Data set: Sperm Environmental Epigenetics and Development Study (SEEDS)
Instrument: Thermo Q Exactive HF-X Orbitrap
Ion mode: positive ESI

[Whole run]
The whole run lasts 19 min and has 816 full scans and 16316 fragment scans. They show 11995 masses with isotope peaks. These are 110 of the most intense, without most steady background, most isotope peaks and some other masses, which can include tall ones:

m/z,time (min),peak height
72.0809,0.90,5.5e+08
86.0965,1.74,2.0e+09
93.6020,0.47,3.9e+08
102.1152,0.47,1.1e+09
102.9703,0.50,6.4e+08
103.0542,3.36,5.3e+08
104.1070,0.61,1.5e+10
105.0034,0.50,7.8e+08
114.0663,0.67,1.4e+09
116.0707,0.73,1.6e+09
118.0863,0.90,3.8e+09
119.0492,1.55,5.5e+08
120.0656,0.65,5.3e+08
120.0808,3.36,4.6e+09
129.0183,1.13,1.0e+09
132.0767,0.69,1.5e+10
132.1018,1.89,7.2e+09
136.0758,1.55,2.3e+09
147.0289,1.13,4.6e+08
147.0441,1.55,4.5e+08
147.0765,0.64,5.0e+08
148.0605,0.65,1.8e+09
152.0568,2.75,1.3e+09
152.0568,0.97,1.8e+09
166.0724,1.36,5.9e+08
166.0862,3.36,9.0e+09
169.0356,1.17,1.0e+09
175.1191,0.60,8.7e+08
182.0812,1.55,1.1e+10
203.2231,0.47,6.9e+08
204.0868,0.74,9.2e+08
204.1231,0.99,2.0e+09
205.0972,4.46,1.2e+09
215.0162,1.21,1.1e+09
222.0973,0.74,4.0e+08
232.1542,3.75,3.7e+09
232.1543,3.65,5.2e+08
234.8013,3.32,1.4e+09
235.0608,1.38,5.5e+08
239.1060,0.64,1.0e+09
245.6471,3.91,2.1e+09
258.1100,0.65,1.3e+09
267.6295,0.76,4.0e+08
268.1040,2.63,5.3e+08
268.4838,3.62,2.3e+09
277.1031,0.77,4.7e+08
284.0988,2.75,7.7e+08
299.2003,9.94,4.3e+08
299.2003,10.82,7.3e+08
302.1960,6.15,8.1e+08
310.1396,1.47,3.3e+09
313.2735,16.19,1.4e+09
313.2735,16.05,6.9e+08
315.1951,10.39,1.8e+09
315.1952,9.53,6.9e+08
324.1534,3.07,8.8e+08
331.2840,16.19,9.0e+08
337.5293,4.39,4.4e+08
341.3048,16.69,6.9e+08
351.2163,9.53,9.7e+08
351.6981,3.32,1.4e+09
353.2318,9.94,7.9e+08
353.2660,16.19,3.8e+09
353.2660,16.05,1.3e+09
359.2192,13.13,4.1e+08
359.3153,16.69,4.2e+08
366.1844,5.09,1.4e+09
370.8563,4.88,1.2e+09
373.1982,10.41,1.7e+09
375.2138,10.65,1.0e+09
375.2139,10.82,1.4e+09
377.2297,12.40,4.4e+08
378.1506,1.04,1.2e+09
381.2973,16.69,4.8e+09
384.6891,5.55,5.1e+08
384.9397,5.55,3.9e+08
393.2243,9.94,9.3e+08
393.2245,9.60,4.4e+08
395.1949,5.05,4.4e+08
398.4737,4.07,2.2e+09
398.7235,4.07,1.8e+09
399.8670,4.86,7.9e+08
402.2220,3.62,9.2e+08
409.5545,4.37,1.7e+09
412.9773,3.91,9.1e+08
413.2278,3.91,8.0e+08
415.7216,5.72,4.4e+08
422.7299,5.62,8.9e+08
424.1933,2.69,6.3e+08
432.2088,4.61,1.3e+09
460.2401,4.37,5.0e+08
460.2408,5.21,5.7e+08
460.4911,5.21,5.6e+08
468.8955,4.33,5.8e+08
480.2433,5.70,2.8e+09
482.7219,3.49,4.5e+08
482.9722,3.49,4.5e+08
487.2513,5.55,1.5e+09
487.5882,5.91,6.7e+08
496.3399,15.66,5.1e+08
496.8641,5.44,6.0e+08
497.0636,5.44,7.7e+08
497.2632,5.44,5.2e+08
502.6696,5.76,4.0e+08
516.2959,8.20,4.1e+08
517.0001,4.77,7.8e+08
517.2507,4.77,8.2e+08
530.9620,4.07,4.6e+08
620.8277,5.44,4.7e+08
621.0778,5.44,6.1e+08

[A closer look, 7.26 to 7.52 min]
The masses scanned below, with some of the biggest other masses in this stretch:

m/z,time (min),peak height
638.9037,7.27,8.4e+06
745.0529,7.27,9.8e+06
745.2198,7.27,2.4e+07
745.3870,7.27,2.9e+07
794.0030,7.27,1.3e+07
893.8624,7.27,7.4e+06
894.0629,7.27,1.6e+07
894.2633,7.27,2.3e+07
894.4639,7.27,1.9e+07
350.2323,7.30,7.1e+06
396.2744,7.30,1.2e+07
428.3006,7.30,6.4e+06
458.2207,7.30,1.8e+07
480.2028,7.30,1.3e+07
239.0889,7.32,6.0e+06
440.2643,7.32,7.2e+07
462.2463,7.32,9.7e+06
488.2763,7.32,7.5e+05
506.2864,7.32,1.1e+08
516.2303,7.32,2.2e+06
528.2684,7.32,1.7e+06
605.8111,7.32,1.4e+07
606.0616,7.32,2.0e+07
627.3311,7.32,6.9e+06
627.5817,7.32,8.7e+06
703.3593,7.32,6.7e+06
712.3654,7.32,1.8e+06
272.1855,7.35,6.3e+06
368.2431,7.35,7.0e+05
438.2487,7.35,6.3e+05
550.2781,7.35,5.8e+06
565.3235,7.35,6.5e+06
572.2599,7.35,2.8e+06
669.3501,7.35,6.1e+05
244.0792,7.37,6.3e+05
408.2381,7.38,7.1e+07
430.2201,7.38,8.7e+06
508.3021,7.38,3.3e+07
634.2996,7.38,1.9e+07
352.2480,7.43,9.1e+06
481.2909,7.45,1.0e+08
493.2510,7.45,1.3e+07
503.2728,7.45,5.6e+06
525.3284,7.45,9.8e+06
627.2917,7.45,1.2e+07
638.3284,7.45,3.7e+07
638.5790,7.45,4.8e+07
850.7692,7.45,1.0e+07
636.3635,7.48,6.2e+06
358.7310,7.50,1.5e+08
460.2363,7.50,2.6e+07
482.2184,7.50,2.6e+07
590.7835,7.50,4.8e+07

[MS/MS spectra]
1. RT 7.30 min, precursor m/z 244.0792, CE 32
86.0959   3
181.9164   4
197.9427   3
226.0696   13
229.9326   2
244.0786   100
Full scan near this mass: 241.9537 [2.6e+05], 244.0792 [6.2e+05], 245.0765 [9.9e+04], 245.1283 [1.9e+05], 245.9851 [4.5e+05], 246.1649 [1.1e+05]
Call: Ion C8H15NNaO6+, likely [M+Na]+ of C8H15NO6; structure open. Estimated probability 0.71.
Fragment ions: 244.0786 C8H15NNaO6+ precursor | 226.0696 C8H13NNaO5+ (H2O lost) | 86.0959 C5H12N+
Structure candidates for C8H15NO6 [M+Na]+, most likely first: N-acetylglucosamine, CC(=O)NC1C(O)OC(CO)C(O)C1O, p=0.30 | not listed, p=0.70

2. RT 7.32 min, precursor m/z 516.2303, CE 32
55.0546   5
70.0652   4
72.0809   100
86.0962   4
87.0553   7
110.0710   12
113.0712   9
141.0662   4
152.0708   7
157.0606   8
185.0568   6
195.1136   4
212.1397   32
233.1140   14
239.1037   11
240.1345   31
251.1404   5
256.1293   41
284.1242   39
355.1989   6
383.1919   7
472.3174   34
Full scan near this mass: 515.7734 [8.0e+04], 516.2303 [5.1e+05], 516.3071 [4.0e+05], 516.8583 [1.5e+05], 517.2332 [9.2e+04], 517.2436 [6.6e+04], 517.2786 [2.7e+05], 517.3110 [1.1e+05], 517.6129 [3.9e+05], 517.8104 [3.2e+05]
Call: Tentative composition C21H34N5O10+. This spectrum alone may not be enough to confirm it. Estimated probability 0.55. The spectrum may be mixed.
Fragment ions: 355.1989 C16H27N4O5+ | 284.1242 C12H18N3O5+ | 256.1293 C11H18N3O4+ | 240.1345 C11H18N3O3+ | 239.1037 C11H15N2O4+ | 233.1140 C9H17N2O5+ | 212.1397 C10H18N3O2+ | 195.1136 C10H15N2O2+ | 185.0568 C7H9N2O4+ | 157.0606 C6H9N2O3+ | 152.0708 C8H10NO2+ | 113.0712 C5H9N2O+ | 110.0710 C5H8N3+ | 87.0553 C3H7N2O+ | 72.0809 C4H10N+ | 70.0652 C4H8N+ | 55.0546 C4H7+

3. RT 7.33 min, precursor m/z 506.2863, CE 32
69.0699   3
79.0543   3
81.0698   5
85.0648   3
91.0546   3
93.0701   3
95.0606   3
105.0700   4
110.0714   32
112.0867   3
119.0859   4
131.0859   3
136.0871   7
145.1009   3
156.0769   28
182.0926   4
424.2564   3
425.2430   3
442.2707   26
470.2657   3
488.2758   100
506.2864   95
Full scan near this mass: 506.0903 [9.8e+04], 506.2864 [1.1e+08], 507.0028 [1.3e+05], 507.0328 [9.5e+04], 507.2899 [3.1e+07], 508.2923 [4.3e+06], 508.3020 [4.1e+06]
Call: Ion C26H40N3O7+, likely [M+H]+ of C26H39N3O7; structure open. Estimated probability 0.80.
Fragment ions: 506.2864 C26H40N3O7+ precursor | 488.2758 C26H38N3O6+ (H2O lost) | 442.2707 C25H36N3O4+ (CH2O2 + H2O lost) | 182.0926 C8H12N3O2+ | 156.0769 C6H10N3O2+ | 136.0871 C7H10N3+ | 119.0859 C9H11+ | 110.0714 C5H8N3+ | 105.0700 C8H9+ | 81.0698 C6H9+

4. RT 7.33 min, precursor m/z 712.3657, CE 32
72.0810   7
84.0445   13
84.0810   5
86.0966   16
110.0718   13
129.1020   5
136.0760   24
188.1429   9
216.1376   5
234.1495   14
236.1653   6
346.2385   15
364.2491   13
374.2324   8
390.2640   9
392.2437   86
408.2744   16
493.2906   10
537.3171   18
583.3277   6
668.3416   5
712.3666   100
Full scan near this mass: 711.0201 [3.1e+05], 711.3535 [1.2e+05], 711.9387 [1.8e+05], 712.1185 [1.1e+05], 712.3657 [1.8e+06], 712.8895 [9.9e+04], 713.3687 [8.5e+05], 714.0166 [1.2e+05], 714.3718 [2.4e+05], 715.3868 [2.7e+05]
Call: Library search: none. No formula scored well. Small ions: 136.0760 C8H10NO+, 129.1020 C6H13N2O+, 110.0718 C5H8N3+, 86.0966 C5H12N+, 84.0810 C5H10N+, 84.0445 C4H6NO+, 72.0810 C4H10N+. Often a marker: 136.0760 (tyrosine immonium), 110.0718 (histidine immonium), 86.0966 (leucine or isoleucine immonium); isomers are possible.

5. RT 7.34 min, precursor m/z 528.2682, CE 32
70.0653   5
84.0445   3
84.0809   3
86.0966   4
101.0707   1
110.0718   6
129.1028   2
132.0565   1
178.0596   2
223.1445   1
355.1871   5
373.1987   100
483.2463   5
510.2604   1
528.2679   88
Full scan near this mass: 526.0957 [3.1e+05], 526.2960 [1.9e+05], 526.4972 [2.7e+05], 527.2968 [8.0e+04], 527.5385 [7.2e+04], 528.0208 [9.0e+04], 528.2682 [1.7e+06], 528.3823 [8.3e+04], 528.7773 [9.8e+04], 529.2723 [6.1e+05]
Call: Comes out with scan 3, and the two masses fit one molecule, C26H39N3O7, as [M+H]+ there and [M+Na]+ here. So this ion is probably C26H39N3NaO7+.
Fragment ions: 528.2679 C26H39N3NaO7+ precursor | 483.2463 C25H36N2NaO6+ (CH3NO lost) | 110.0718 C5H8N3+ | 70.0653 C4H8N+
Structure candidates for C26H39N3O7 [M+Na]+, most likely first: CCCCCC(O)C=CC1C(CC=CCCCC(=O)O)C(=O)CC1(O)n1cnc(CC(N)C(=O)O)c1, p=0.28 | not listed, p=0.72

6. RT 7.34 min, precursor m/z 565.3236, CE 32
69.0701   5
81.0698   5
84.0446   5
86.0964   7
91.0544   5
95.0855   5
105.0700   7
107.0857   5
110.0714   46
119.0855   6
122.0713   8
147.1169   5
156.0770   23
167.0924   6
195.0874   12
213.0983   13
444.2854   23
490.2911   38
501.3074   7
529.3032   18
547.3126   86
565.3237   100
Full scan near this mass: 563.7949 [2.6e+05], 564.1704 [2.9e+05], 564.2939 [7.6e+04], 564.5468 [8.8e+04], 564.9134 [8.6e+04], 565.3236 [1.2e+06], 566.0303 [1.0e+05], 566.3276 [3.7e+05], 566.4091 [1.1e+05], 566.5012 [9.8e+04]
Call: Tentative composition C28H45N4O8+. Estimated probability 0.63.
Fragment ions: 565.3237 C28H45N4O8+ precursor | 547.3126 C28H43N4O7+ (H2O lost) | 529.3032 C28H41N4O6+ (2 H2O lost) | 501.3074 C27H41N4O5+ (CH2O2 + H2O lost) | 490.2911 C26H40N3O6+ (C2H5NO2 lost) | 444.2854 C25H38N3O4+ | 213.0983 C8H13N4O3+ | 156.0770 C6H10N3O2+ | 147.1169 C11H15+ | 122.0713 C6H8N3+ | 119.0855 C9H11+ | 110.0714 C5H8N3+ | 107.0857 C8H11+ | 105.0700 C8H9+ | 95.0855 C7H11+ | 91.0544 C7H7+ | 86.0964 C5H12N+ | 84.0446 C4H6NO+ | 81.0698 C6H9+ | 69.0701 C5H9+

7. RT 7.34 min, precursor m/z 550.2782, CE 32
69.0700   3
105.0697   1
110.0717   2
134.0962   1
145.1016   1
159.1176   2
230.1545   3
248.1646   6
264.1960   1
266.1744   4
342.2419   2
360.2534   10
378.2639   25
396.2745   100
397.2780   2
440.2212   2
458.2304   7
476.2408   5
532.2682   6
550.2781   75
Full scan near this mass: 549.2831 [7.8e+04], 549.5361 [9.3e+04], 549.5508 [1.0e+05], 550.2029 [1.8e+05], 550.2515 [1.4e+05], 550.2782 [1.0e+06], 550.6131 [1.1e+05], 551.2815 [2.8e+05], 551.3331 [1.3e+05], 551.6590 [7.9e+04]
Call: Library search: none. Tentative formulas, best first: C25H45NO10P+, score 0.64. The first would be C25H44NO10P as [M+H]+. If C25H45NO10P+: assigned ions: 532.2682 C25H43NO9P+, 476.2408 C22H39NO8P+, 458.2304 C22H37NO7P+, 396.2745 C22H38NO5+, 378.2639 C22H36NO4+, 360.2534 C22H34NO3+, 266.1744 C15H24NO3+, 248.1646 C15H22NO2+.

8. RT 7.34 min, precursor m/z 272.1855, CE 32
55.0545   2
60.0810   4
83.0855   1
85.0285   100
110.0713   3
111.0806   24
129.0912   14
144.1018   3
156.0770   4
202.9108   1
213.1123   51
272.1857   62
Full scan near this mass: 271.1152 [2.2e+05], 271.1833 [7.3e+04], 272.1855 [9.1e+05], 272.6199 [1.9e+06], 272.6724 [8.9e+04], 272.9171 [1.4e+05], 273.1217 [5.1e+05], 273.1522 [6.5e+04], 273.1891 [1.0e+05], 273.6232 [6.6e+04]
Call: The ion is C14H26NO4+. Estimated probability 1.00. Likely class: Fatty Acyls.
Fragment ions: 272.1857 C14H26NO4+ precursor | 213.1123 C11H17O4+ (C3H9N lost) | 129.0912 C7H13O2+ | 111.0806 C7H11O+ | 85.0285 C4H5O2+ | 60.0810 C3H10N+

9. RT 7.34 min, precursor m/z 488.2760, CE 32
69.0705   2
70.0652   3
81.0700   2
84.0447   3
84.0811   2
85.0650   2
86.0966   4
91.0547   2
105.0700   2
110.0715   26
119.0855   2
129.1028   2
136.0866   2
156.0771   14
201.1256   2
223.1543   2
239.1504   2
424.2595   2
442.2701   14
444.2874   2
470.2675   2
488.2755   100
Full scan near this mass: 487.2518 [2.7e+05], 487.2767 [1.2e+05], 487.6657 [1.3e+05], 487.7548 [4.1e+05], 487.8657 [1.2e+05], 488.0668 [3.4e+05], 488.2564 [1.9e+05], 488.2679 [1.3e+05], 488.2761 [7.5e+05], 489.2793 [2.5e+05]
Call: Comes out with scan 3, and the two masses fit one molecule, C26H39N3O7, as [M+H]+ there and [M+H-H2O]+ here. That would make the ion C26H38N3O6+.
Fragment ions: 488.2755 C26H38N3O6+ precursor | 444.2874 C25H38N3O4+ (CO2 lost) | 442.2701 C25H36N3O4+ (CH2O2 lost) | 424.2595 C25H34N3O3+ (CH2O2 + H2O lost) | 223.1543 C10H23O5+ | 156.0771 C6H10N3O2+ | 136.0866 C7H10N3+ | 129.1028 C6H13N2O+ | 119.0855 C9H11+ | 110.0715 C5H8N3+ | 105.0700 C8H9+ | 91.0547 C7H7+ | 86.0966 C5H12N+ | 85.0650 C5H9O+ | 84.0811 C5H10N+ | 84.0447 C4H6NO+ | 81.0700 C6H9+ | 70.0652 C4H8N+ | 69.0705 C5H9+

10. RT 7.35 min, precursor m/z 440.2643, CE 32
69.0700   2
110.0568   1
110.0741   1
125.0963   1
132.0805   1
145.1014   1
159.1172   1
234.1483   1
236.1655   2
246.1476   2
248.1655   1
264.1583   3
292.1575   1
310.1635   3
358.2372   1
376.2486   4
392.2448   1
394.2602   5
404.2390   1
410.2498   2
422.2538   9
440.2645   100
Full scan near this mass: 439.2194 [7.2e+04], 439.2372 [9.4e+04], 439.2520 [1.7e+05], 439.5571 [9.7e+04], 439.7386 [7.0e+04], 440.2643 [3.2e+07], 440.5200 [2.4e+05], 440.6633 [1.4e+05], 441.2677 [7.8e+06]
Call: The ion is C23H38NO7+. Estimated probability 0.93.
Fragment ions: 440.2645 C23H38NO7+ precursor | 422.2538 C23H36NO6+ (H2O lost) | 394.2602 C22H36NO5+ (CH2O2 lost) | 392.2448 C22H34NO5+ (CH4O2 lost) | 376.2486 C22H34NO4+ (CH2O2 + H2O lost) | 358.2372 C22H32NO3+ | 248.1655 C15H22NO2+ | 236.1655 C14H22NO2+ | 234.1483 C14H20NO2+ | 159.1172 C12H15+ | 145.1014 C11H13+ | 132.0805 C9H10N+ | 125.0963 C8H13O+ | 69.0700 C5H9+

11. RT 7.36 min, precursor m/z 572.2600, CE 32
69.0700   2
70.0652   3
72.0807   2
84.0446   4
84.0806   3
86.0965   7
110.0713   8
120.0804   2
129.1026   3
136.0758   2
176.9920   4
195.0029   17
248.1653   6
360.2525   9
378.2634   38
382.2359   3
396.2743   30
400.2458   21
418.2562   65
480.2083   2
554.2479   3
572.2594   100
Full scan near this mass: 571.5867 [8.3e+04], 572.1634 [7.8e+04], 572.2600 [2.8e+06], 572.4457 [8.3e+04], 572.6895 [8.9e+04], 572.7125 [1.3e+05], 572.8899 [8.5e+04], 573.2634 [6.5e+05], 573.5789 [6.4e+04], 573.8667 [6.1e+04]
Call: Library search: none. No formula scored well. Small ions: 110.0713 C5H8N3+, 86.0965 C5H12N+, 84.0446 C4H6NO+.

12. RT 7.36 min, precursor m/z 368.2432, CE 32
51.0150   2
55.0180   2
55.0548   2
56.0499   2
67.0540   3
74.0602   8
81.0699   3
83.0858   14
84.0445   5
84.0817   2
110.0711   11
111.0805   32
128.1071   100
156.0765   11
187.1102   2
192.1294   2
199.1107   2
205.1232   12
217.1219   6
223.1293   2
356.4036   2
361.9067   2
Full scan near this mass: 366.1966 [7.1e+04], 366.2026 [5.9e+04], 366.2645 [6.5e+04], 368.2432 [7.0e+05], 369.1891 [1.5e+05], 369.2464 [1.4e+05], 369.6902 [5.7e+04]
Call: Tentative composition C20H34NO5+. Estimated probability 0.58.
Fragment ions: 205.1232 C13H17O2+ | 128.1071 C7H14NO+ | 111.0805 C7H11O+ | 84.0445 C4H6NO+ | 83.0858 C6H11+ | 74.0602 C3H8NO+

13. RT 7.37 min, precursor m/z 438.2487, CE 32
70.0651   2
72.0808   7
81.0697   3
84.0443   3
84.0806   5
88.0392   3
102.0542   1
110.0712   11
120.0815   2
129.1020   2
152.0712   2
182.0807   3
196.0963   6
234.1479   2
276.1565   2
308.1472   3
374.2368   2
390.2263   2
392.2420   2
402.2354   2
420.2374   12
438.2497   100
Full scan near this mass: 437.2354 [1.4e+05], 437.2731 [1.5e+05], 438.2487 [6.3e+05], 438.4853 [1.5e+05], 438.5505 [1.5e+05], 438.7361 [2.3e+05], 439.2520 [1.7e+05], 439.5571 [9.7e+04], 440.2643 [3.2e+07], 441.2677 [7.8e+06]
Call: The ion is C23H36NO7+. Estimated probability 0.98.
Fragment ions: 438.2497 C23H36NO7+ precursor | 420.2374 C23H34NO6+ (H2O lost) | 392.2420 C22H34NO5+ (CH2O2 lost) | 196.0963 C10H14NO3+ | 182.0807 C9H12NO3+ | 152.0712 C8H10NO2+ | 120.0815 C8H10N+ | 102.0542 C4H8NO2+ | 88.0392 C3H6NO2+ | 84.0806 C5H10N+ | 84.0443 C4H6NO+ | 81.0697 C6H9+ | 72.0808 C4H10N+ | 70.0651 C4H8N+

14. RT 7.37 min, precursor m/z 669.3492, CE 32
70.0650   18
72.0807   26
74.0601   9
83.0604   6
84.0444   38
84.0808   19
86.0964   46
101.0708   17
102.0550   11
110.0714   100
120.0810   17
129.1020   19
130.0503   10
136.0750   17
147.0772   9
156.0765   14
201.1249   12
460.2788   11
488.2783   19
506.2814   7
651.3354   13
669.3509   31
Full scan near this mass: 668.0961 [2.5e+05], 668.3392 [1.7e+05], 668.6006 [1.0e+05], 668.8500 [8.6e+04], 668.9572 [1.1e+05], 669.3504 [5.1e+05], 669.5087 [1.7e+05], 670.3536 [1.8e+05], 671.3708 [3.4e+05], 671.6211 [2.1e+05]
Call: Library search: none. Tentative formulas, best first: C35H49N4O9+, score 0.26. Small ions: 156.0765 C6H10N3O2+, 130.0503 C5H8NO3+, 129.1020 C6H13N2O+, 120.0810 C8H10N+, 110.0714 C5H8N3+, 102.0550 C4H8NO2+, 101.0708 C4H9N2O+, 86.0964 C5H12N+, 84.0808 C5H10N+, 84.0444 C4H6NO+, 83.0604 C4H7N2+, 74.0601 C3H8NO+, 72.0807 C4H10N+, 70.0650 C4H8N+. Often a marker: 120.0810 (phenylalanine immonium), 110.0714 (histidine immonium), 86.0964 (leucine or isoleucine immonium); isomers are possible.

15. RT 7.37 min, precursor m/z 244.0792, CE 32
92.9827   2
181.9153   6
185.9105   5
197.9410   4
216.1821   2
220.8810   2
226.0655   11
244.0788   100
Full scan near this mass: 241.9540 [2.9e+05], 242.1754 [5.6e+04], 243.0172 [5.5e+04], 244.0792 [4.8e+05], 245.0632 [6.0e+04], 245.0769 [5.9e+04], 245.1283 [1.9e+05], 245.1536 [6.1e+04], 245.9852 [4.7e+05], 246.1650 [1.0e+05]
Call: Tentative composition C8H15NNaO6+. A better scan would help confirm this.

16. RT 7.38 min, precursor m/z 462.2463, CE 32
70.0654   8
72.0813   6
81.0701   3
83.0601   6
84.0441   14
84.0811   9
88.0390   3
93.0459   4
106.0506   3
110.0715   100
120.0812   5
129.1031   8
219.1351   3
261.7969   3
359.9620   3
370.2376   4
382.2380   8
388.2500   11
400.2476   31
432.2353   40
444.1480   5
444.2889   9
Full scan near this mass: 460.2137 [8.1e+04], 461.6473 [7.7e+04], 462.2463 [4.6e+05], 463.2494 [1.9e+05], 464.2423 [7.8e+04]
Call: Tentative composition C23H37NNaO7+. Another ion of the same compound would help confirm this.

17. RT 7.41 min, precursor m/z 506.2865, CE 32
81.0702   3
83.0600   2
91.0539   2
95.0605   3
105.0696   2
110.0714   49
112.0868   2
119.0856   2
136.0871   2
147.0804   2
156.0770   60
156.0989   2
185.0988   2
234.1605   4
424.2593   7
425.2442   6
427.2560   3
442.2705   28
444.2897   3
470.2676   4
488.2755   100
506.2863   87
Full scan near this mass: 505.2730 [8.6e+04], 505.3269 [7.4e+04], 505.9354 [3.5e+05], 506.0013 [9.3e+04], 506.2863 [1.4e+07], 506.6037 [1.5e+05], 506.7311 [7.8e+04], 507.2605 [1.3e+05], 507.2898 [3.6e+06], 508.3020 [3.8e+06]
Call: Ion C26H40N3O7+, likely [M+H]+ of C26H39N3O7; structure open. Estimated probability 0.80.
Fragment ions: 506.2863 C26H40N3O7+ precursor | 488.2755 C26H38N3O6+ (H2O lost) | 442.2705 C25H36N3O4+ (CH2O2 + H2O lost) | 425.2442 C25H33N2O4+ | 424.2593 C25H34N3O3+ | 156.0770 C6H10N3O2+ | 110.0714 C5H8N3+

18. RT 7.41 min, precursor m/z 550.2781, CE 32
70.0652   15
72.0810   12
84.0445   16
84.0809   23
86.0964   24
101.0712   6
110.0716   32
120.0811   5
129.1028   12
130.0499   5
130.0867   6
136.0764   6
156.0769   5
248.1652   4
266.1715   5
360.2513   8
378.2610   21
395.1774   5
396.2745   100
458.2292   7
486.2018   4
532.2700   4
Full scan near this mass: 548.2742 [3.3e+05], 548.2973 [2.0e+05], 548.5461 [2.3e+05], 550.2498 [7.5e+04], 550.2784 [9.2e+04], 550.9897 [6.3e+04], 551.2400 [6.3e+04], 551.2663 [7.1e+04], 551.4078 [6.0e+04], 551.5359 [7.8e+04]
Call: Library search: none. No formula scored well. Small ions: 136.0764 C8H10NO+, 130.0867 C6H12NO2+, 130.0499 C5H8NO3+, 129.1028 C6H13N2O+, 110.0716 C5H8N3+, 101.0712 C4H9N2O+, 86.0964 C5H12N+, 84.0809 C5H10N+, 84.0445 C4H6NO+, 72.0810 C4H10N+, 70.0652 C4H8N+. Often a marker: 110.0716 (histidine immonium), 86.0964 (leucine or isoleucine immonium), 84.0809 (lysine or pipecolate immonium); isomers are possible. The spectrum may be mixed.

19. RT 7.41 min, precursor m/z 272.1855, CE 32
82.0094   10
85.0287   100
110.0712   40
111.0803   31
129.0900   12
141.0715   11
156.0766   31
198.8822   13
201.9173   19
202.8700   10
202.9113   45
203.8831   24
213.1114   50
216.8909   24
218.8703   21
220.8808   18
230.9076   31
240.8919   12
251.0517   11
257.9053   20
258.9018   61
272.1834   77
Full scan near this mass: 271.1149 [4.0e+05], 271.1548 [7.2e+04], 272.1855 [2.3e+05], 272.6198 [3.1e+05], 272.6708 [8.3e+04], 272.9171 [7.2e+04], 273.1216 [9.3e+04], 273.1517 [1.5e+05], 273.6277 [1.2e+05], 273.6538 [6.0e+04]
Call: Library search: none. No formula scored well. Mass differences fit C3H9N to 213.1114. Small ions: 111.0803 C7H11O+, 110.0712 C5H8N3+, 85.0287 C4H5O2+. Often a marker: 110.0712 (histidine immonium); isomers are possible. The spectrum may be mixed.

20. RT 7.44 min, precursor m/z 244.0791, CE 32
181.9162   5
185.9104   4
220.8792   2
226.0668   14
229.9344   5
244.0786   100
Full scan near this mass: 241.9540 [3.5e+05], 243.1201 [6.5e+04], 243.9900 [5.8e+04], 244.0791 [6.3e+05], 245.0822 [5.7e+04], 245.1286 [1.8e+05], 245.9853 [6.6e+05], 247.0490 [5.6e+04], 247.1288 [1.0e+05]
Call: The ion is C8H15NNaO6+. A better scan would help confirm this.

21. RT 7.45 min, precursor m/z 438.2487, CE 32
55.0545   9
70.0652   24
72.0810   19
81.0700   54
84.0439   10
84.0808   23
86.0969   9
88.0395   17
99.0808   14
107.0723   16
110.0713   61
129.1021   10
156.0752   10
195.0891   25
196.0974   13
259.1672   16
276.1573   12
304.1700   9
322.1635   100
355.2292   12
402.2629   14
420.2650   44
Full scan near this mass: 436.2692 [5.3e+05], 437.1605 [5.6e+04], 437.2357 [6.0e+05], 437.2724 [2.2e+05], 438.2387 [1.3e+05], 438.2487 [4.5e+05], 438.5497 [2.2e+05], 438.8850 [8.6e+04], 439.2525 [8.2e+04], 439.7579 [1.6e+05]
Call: The ion is C23H36NO7+. A better scan would help confirm this.

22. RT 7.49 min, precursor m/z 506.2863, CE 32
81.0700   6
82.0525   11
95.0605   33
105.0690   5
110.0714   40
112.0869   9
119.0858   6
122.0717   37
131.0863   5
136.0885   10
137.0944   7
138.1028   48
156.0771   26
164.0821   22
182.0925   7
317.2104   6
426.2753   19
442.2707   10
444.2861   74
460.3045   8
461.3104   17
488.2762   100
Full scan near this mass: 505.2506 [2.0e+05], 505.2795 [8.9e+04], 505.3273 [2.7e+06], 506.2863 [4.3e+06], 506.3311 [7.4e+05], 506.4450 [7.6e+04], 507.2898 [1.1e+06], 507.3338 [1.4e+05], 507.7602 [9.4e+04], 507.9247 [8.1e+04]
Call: Ion C26H40N3O7+, likely [M+H]+ of C26H39N3O7; structure open. Estimated probability 0.77.
Fragment ions: 488.2762 C26H38N3O6+ (H2O lost) | 444.2861 C25H38N3O4+ (CH2O3 lost) | 442.2707 C25H36N3O4+ (CH2O2 + H2O lost) | 426.2753 C25H36N3O3+ (CH4O4 lost) | 182.0925 C8H12N3O2+ | 164.0821 C8H10N3O+ | 156.0771 C6H10N3O2+ | 138.1028 C7H12N3+ | 131.0863 C10H11+ | 122.0717 C6H8N3+ | 119.0858 C9H11+ | 112.0869 C5H10N3+ | 110.0714 C5H8N3+ | 105.0690 C8H9+ | 95.0605 C5H7N2+ | 81.0700 C6H9+

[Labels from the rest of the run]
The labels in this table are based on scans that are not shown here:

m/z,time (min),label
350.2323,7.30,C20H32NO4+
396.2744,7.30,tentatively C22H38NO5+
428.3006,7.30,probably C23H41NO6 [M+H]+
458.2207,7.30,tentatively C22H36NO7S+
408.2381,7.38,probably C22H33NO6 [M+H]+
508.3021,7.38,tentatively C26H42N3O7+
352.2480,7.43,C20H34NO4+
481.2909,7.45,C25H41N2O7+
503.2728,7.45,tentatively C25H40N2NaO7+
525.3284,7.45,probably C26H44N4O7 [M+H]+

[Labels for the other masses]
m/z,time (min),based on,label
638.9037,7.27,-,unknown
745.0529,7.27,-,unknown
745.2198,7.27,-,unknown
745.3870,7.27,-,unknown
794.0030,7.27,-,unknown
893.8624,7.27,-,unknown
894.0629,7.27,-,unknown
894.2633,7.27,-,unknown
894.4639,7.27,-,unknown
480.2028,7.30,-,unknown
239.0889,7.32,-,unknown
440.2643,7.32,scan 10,C23H38NO7+
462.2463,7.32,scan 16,tentatively C23H37NNaO7+
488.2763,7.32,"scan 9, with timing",probably [M+H-H2O]+ of the molecule that gives 506.2864 (C26H39N3O7)
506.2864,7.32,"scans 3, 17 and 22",probably C26H39N3O7 [M+H]+
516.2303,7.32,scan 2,tentatively C21H34N5O10+ (the spectrum may be mixed)
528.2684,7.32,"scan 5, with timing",probably [M+Na]+ of the molecule that gives 506.2864 (C26H39N3O7)
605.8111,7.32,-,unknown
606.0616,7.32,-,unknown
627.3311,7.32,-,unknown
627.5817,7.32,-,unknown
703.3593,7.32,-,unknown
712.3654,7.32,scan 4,unknown
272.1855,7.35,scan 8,C14H26NO4+
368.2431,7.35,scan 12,tentatively C20H34NO5+
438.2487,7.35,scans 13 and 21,C23H36NO7+
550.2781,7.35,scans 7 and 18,unknown
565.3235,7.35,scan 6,tentatively C28H45N4O8+
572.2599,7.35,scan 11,unknown
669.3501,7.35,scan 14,unknown
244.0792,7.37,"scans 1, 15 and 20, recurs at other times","probably C8H15NO6 [M+Na]+ (perhaps background, or a peak's tail)"
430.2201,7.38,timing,probably [M+Na]+ of the molecule that gives 408.2381 (C22H33NO6)
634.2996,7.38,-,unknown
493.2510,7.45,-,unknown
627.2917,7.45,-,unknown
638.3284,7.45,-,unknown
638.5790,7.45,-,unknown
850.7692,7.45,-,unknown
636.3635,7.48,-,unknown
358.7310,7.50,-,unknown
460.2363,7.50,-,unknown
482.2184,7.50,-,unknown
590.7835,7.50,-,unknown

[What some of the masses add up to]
- At 7.32 min, 3 masses probably come from one molecule, C26H39N3O7: 506.2864 [M+H]+, 528.2684 [M+Na]+ and 488.2763 [M+H-H2O]+.
- At 7.38 min, 2 masses probably come from one molecule, C22H33NO6: 408.2381 [M+H]+ and 430.2201 [M+Na]+.